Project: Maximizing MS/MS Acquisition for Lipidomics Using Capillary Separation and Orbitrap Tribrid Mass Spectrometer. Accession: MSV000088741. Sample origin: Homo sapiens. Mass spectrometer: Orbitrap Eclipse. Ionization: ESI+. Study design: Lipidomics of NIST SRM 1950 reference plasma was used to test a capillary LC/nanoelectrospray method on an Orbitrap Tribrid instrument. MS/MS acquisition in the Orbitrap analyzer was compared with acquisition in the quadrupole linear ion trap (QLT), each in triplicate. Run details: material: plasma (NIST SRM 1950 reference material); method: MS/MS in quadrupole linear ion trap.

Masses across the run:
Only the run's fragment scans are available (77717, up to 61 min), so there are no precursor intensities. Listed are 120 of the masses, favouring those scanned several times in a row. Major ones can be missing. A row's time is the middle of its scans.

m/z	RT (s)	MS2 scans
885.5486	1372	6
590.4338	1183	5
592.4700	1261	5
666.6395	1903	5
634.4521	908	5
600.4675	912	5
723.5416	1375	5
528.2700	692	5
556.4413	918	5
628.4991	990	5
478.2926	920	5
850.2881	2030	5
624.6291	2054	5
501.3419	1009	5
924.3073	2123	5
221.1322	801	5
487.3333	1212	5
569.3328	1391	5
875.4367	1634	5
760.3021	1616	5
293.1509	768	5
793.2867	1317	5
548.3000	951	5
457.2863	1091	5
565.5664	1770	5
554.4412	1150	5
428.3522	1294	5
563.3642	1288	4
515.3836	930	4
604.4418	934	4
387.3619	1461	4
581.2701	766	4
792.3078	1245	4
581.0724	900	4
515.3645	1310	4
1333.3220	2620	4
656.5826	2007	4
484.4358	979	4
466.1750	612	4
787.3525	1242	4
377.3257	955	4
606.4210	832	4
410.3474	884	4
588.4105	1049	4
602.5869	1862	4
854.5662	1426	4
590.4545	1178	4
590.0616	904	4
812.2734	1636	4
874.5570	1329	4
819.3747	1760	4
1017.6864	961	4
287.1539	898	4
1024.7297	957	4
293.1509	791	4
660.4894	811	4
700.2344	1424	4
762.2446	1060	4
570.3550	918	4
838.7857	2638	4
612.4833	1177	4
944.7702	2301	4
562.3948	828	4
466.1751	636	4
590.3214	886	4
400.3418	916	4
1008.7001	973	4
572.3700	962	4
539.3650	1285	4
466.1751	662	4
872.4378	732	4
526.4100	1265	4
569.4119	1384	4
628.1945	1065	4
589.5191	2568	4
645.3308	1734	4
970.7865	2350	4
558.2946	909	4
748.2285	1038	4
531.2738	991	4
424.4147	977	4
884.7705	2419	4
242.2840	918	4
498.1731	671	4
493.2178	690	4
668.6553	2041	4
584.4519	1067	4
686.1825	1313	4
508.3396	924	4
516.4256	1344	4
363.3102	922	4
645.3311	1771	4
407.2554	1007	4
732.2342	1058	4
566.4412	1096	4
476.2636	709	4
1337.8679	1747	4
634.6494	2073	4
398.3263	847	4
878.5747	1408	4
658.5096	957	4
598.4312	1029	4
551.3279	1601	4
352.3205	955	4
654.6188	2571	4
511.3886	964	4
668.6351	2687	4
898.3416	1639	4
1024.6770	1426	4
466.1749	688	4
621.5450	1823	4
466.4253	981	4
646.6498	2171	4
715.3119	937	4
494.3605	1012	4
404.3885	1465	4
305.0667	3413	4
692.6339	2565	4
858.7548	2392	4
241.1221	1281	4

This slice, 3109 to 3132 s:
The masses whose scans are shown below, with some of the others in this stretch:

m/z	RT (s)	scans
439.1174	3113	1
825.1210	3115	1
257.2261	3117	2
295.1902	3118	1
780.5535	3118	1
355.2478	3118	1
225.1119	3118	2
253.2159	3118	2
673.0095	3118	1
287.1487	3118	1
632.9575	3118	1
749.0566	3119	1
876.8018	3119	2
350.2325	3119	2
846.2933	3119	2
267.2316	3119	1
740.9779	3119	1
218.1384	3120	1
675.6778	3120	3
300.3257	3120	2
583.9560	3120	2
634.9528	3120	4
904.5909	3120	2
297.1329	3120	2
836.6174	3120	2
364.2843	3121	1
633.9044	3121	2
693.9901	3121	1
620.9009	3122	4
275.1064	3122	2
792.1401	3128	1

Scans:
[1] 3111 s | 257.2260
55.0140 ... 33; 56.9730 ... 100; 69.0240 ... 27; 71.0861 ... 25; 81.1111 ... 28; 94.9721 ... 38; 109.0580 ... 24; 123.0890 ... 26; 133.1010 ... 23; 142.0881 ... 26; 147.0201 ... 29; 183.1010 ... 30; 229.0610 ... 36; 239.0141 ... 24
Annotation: No formula scored well. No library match.

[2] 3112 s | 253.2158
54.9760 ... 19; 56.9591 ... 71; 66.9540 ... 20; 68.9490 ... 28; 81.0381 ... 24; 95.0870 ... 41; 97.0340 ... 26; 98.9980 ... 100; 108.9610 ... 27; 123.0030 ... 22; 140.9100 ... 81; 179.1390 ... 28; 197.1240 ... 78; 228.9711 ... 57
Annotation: No formula scored well. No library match.

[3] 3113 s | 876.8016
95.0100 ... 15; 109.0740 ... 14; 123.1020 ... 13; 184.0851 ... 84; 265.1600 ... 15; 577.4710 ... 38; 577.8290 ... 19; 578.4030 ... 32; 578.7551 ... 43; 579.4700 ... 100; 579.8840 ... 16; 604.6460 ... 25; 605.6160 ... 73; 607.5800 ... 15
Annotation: Tentative composition C55H106NO6+. Some main peaks are unassigned, so the spectrum may be mixed.

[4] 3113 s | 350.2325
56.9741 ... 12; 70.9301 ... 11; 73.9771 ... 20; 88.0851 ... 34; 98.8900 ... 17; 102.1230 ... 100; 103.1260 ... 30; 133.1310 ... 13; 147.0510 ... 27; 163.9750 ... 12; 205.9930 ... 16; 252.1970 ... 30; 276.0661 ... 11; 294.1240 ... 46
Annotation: Tentative composition C20H32NO4+. Some main peaks are unassigned, so the spectrum may be mixed.

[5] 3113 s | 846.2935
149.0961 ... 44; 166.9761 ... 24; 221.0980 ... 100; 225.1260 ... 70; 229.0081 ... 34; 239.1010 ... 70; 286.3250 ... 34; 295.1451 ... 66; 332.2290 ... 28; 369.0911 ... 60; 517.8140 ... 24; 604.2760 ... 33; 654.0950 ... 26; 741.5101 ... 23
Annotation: No formula scored well. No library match.

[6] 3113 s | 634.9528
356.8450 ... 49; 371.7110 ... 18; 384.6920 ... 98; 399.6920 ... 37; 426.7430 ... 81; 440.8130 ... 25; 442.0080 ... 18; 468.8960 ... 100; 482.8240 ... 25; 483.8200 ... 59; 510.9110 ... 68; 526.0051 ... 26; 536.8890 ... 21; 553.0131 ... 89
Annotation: Reads as inorganic or metal-containing ion. Estimated probability 0.65.

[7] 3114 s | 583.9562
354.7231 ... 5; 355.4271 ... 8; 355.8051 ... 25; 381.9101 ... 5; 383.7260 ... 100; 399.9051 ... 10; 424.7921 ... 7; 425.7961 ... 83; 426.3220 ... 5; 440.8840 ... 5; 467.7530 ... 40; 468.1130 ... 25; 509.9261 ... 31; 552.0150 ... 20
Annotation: Reads as inorganic or metal-containing ion. Estimated probability 0.65.

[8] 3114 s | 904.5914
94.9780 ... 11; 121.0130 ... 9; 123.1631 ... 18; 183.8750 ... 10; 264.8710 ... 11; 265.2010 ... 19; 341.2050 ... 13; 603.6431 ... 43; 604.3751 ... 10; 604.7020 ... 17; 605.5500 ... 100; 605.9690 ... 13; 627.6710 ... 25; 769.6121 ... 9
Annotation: A weak lead: PI 38:4, C47H83O13P, [M+NH4]+. Estimated probability 0.57.
Fragment ions:
- 605.5500 = C39H73O4+
- 603.6431 = C42H83O+
- 265.2010 = C13H29O5+
- 121.0130 = C3H5O5+

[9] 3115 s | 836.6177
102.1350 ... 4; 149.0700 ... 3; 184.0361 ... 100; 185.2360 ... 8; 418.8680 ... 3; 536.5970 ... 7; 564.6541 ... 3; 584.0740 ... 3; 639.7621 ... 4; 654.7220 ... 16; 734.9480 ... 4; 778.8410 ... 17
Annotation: A weak lead: PC 40:5, C48H86NO8P, [M+H]+. A better scan would help confirm this. Estimated probability 0.69.
Fragment ions:
- 184.0361 = C4H11NO5P+

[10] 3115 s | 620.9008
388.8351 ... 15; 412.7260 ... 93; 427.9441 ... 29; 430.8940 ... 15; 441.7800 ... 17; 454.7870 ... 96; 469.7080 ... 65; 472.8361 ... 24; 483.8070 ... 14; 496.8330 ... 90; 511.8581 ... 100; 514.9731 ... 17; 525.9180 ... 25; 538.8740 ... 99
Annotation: Reads as inorganic or metal-containing ion. Estimated probability 0.65.

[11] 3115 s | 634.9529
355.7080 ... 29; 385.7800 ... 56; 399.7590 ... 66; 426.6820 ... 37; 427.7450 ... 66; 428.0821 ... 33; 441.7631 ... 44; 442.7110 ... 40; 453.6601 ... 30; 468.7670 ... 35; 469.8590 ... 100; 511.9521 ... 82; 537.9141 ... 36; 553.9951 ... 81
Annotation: Reads as inorganic or metal-containing ion. Estimated probability 0.65.

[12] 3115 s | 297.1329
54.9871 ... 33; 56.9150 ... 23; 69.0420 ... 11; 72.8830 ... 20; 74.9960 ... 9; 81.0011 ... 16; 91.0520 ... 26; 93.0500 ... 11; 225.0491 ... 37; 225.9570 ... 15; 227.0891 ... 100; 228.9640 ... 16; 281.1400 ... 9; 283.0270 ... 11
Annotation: No formula scored well. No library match.

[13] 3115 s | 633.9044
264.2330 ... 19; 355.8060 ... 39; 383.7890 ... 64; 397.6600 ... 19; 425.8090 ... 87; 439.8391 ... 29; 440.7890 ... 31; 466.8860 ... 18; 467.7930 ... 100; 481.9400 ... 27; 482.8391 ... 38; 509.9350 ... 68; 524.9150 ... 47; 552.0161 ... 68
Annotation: Reads as inorganic or metal-containing ion. Estimated probability 0.65.

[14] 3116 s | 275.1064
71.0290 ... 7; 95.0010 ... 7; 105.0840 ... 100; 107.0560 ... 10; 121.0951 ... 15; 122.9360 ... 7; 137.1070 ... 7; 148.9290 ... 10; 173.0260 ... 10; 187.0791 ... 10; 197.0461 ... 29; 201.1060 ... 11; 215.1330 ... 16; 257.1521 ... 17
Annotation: Neutral losses: C2H2O3 to 201.1060. No formula scored well. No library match.

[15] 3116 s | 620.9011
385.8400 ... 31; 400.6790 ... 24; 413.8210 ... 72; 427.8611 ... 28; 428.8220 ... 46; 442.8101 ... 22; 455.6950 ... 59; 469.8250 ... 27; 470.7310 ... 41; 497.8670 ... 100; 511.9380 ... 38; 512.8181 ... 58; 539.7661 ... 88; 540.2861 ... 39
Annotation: Reads as inorganic or metal-containing ion. Estimated probability 0.65.

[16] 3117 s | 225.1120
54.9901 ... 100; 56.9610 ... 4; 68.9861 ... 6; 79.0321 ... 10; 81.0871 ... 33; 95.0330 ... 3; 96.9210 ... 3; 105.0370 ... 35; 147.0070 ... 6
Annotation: Composition C12H17O4+; not identified further. A better scan would help confirm this. Some main peaks are unassigned, so the spectrum may be mixed.

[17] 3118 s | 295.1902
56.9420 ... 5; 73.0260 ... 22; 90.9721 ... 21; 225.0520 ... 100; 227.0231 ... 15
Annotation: Reads as siloxane background ion. A better scan would help confirm this. Estimated probability 0.93.

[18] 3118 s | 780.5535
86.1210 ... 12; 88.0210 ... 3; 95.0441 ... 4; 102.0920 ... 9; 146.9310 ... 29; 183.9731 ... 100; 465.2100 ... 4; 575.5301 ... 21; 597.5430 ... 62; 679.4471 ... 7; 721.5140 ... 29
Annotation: Tentative composition C44H79NO8P+.

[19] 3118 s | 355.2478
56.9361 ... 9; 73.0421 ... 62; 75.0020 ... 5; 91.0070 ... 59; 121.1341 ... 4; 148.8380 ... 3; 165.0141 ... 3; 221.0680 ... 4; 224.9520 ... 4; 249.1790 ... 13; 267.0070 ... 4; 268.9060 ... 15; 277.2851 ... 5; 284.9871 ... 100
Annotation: Reads as siloxane background ion. A better scan would help confirm this. Estimated probability 0.93.

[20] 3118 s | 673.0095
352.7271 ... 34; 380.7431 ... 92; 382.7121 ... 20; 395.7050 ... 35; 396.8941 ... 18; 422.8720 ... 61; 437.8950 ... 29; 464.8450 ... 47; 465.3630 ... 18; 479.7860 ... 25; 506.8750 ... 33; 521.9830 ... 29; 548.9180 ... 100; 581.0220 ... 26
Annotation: Reads as inorganic or metal-containing ion. Estimated probability 0.65.

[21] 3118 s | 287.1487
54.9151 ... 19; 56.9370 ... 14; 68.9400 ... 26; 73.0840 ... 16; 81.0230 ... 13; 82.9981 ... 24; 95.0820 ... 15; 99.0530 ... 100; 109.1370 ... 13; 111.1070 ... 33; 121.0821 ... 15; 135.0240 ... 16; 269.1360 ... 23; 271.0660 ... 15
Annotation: No formula scored well. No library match.

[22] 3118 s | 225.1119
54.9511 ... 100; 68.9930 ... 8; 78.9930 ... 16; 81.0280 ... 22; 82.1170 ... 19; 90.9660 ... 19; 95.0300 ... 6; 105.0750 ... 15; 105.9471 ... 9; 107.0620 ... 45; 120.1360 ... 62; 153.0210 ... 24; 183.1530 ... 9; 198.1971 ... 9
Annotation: Tentative composition C12H17O4+. A better scan would help confirm this. Some main peaks are unassigned, so the spectrum may be mixed.

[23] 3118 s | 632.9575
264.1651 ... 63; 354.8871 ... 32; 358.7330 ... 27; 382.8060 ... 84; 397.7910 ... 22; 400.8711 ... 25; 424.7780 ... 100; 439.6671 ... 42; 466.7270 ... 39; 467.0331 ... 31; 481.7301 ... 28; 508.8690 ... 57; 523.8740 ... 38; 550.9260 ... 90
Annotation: Reads as inorganic or metal-containing ion. Estimated probability 0.65.

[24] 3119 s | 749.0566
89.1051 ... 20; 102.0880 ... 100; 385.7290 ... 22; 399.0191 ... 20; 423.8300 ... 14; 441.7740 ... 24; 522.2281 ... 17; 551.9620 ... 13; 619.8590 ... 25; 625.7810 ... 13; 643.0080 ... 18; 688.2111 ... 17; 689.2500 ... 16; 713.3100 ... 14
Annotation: No formula scored well. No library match.

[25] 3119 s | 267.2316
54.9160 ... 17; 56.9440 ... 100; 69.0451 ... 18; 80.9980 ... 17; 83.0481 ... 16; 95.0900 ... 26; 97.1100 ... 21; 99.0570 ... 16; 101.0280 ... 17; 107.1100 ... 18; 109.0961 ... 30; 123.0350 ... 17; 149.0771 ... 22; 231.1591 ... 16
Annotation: Tentative composition C17H31O2+. Some main peaks are unassigned, so the spectrum may be mixed.

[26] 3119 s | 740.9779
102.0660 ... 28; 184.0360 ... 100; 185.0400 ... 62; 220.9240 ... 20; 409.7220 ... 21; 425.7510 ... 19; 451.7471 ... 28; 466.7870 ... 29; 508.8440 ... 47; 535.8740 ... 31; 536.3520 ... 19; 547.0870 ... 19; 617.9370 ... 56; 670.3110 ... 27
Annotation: No formula scored well. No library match.

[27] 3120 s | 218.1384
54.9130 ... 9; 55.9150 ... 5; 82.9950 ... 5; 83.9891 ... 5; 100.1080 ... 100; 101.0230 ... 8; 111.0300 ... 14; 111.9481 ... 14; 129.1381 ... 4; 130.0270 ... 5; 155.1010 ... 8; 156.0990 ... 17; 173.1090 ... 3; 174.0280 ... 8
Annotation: Tentative composition C10H20NO4+. Some main peaks are unassigned, so the spectrum may be mixed.

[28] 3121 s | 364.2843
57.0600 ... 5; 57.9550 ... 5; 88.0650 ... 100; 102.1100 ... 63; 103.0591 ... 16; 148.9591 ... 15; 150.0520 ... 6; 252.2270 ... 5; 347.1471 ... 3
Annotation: Tentative composition C22H38NO3+. A better scan would help confirm this. Some main peaks are unassigned, so the spectrum may be mixed.

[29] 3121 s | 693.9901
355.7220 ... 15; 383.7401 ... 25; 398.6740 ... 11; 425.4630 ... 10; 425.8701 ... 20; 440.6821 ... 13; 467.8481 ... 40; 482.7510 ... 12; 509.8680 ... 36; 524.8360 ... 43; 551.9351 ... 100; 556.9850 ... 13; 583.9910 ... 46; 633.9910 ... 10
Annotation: Reads as inorganic or metal-containing ion. Estimated probability 0.65.

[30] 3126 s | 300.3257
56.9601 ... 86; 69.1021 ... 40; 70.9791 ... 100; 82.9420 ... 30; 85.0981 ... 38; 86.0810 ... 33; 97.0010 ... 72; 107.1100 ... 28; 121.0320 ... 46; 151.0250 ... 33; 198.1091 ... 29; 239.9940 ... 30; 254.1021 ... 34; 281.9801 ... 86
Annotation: No formula scored well. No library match.

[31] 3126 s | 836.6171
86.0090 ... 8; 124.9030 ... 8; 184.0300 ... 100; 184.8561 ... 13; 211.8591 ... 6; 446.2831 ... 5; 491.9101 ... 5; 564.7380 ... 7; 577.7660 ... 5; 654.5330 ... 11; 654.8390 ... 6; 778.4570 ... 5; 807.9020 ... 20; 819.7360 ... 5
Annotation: Likely the lipid PC 40:5 (C48H86NO8P, [M+H]+). Estimated probability 0.74.
Fragment ions:
- 446.2831 = C33H36N+

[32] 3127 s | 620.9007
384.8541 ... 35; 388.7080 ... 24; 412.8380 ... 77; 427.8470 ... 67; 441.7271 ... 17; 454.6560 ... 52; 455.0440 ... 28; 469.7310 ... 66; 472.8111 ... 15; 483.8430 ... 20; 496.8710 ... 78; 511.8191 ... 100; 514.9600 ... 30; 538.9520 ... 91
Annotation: Reads as inorganic or metal-containing ion. Estimated probability 0.65.

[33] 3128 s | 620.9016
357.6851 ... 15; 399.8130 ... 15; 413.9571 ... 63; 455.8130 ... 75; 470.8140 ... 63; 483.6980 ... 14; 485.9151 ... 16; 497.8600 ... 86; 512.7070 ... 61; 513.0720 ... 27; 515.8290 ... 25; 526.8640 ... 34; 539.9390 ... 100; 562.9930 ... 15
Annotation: Reads as inorganic or metal-containing ion. Estimated probability 0.65.

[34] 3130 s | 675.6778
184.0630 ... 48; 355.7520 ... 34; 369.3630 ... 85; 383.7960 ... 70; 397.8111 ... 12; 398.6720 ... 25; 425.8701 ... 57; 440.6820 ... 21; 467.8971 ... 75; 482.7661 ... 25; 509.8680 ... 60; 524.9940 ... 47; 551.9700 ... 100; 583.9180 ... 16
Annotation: Reads as inorganic or metal-containing ion. Estimated probability 0.65.

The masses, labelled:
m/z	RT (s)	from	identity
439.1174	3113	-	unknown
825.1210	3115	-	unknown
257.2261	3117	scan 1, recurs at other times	unknown (perhaps background, or a peak's tail)
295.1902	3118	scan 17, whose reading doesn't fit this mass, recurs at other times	unknown (perhaps background, or a peak's tail)
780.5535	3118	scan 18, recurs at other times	tentatively C44H79NO8P+ (perhaps background, or a peak's tail)
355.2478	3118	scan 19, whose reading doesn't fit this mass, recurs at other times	unknown (perhaps background, or a peak's tail)
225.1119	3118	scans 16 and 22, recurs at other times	probably C12H17O4+ (the spectrum may be mixed) (perhaps background, or a peak's tail)
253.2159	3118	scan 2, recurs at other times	unknown (perhaps background, or a peak's tail)
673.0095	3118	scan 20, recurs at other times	probably an inorganic or metal-containing ion (perhaps background, or a peak's tail)
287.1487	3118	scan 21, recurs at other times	unknown (perhaps background, or a peak's tail)
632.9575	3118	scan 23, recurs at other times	probably an inorganic or metal-containing ion (perhaps background, or a peak's tail)
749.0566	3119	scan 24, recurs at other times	unknown (perhaps background, or a peak's tail)
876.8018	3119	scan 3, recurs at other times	tentatively C55H106NO6+ (the spectrum may be mixed) (perhaps background, or a peak's tail)
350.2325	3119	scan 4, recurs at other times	tentatively C20H32NO4+ (the spectrum may be mixed) (perhaps background, or a peak's tail)
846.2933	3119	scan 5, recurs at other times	unknown (perhaps background, or a peak's tail)
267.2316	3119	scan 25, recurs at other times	tentatively C17H31O2+ (the spectrum may be mixed) (perhaps background, or a peak's tail)
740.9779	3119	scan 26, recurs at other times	unknown (perhaps background, or a peak's tail)
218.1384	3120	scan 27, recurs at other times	tentatively C10H20NO4+ (the spectrum may be mixed) (perhaps background, or a peak's tail)
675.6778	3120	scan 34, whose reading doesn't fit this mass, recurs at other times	unknown (perhaps background, or a peak's tail)
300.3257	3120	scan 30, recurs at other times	unknown (perhaps background, or a peak's tail)
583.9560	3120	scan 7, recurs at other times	probably an inorganic or metal-containing ion (perhaps background, or a peak's tail)
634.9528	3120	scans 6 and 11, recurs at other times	probably an inorganic or metal-containing ion (perhaps background, or a peak's tail)
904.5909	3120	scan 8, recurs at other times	tentatively PI 38:4, C47H83O13P [M+NH4]+ (perhaps background, or a peak's tail)
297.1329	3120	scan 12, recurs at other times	unknown (perhaps background, or a peak's tail)
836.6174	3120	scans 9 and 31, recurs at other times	likely PC 40:5, C48H86NO8P [M+H]+ (perhaps background, or a peak's tail)
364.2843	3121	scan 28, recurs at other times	tentatively C22H38NO3+ (the spectrum may be mixed) (perhaps background, or a peak's tail)
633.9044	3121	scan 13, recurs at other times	probably an inorganic or metal-containing ion (perhaps background, or a peak's tail)
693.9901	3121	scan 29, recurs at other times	probably an inorganic or metal-containing ion (perhaps background, or a peak's tail)
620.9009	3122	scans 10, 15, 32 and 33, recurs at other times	probably an inorganic or metal-containing ion (perhaps background, or a peak's tail)
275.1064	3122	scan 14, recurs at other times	unknown (perhaps background, or a peak's tail)
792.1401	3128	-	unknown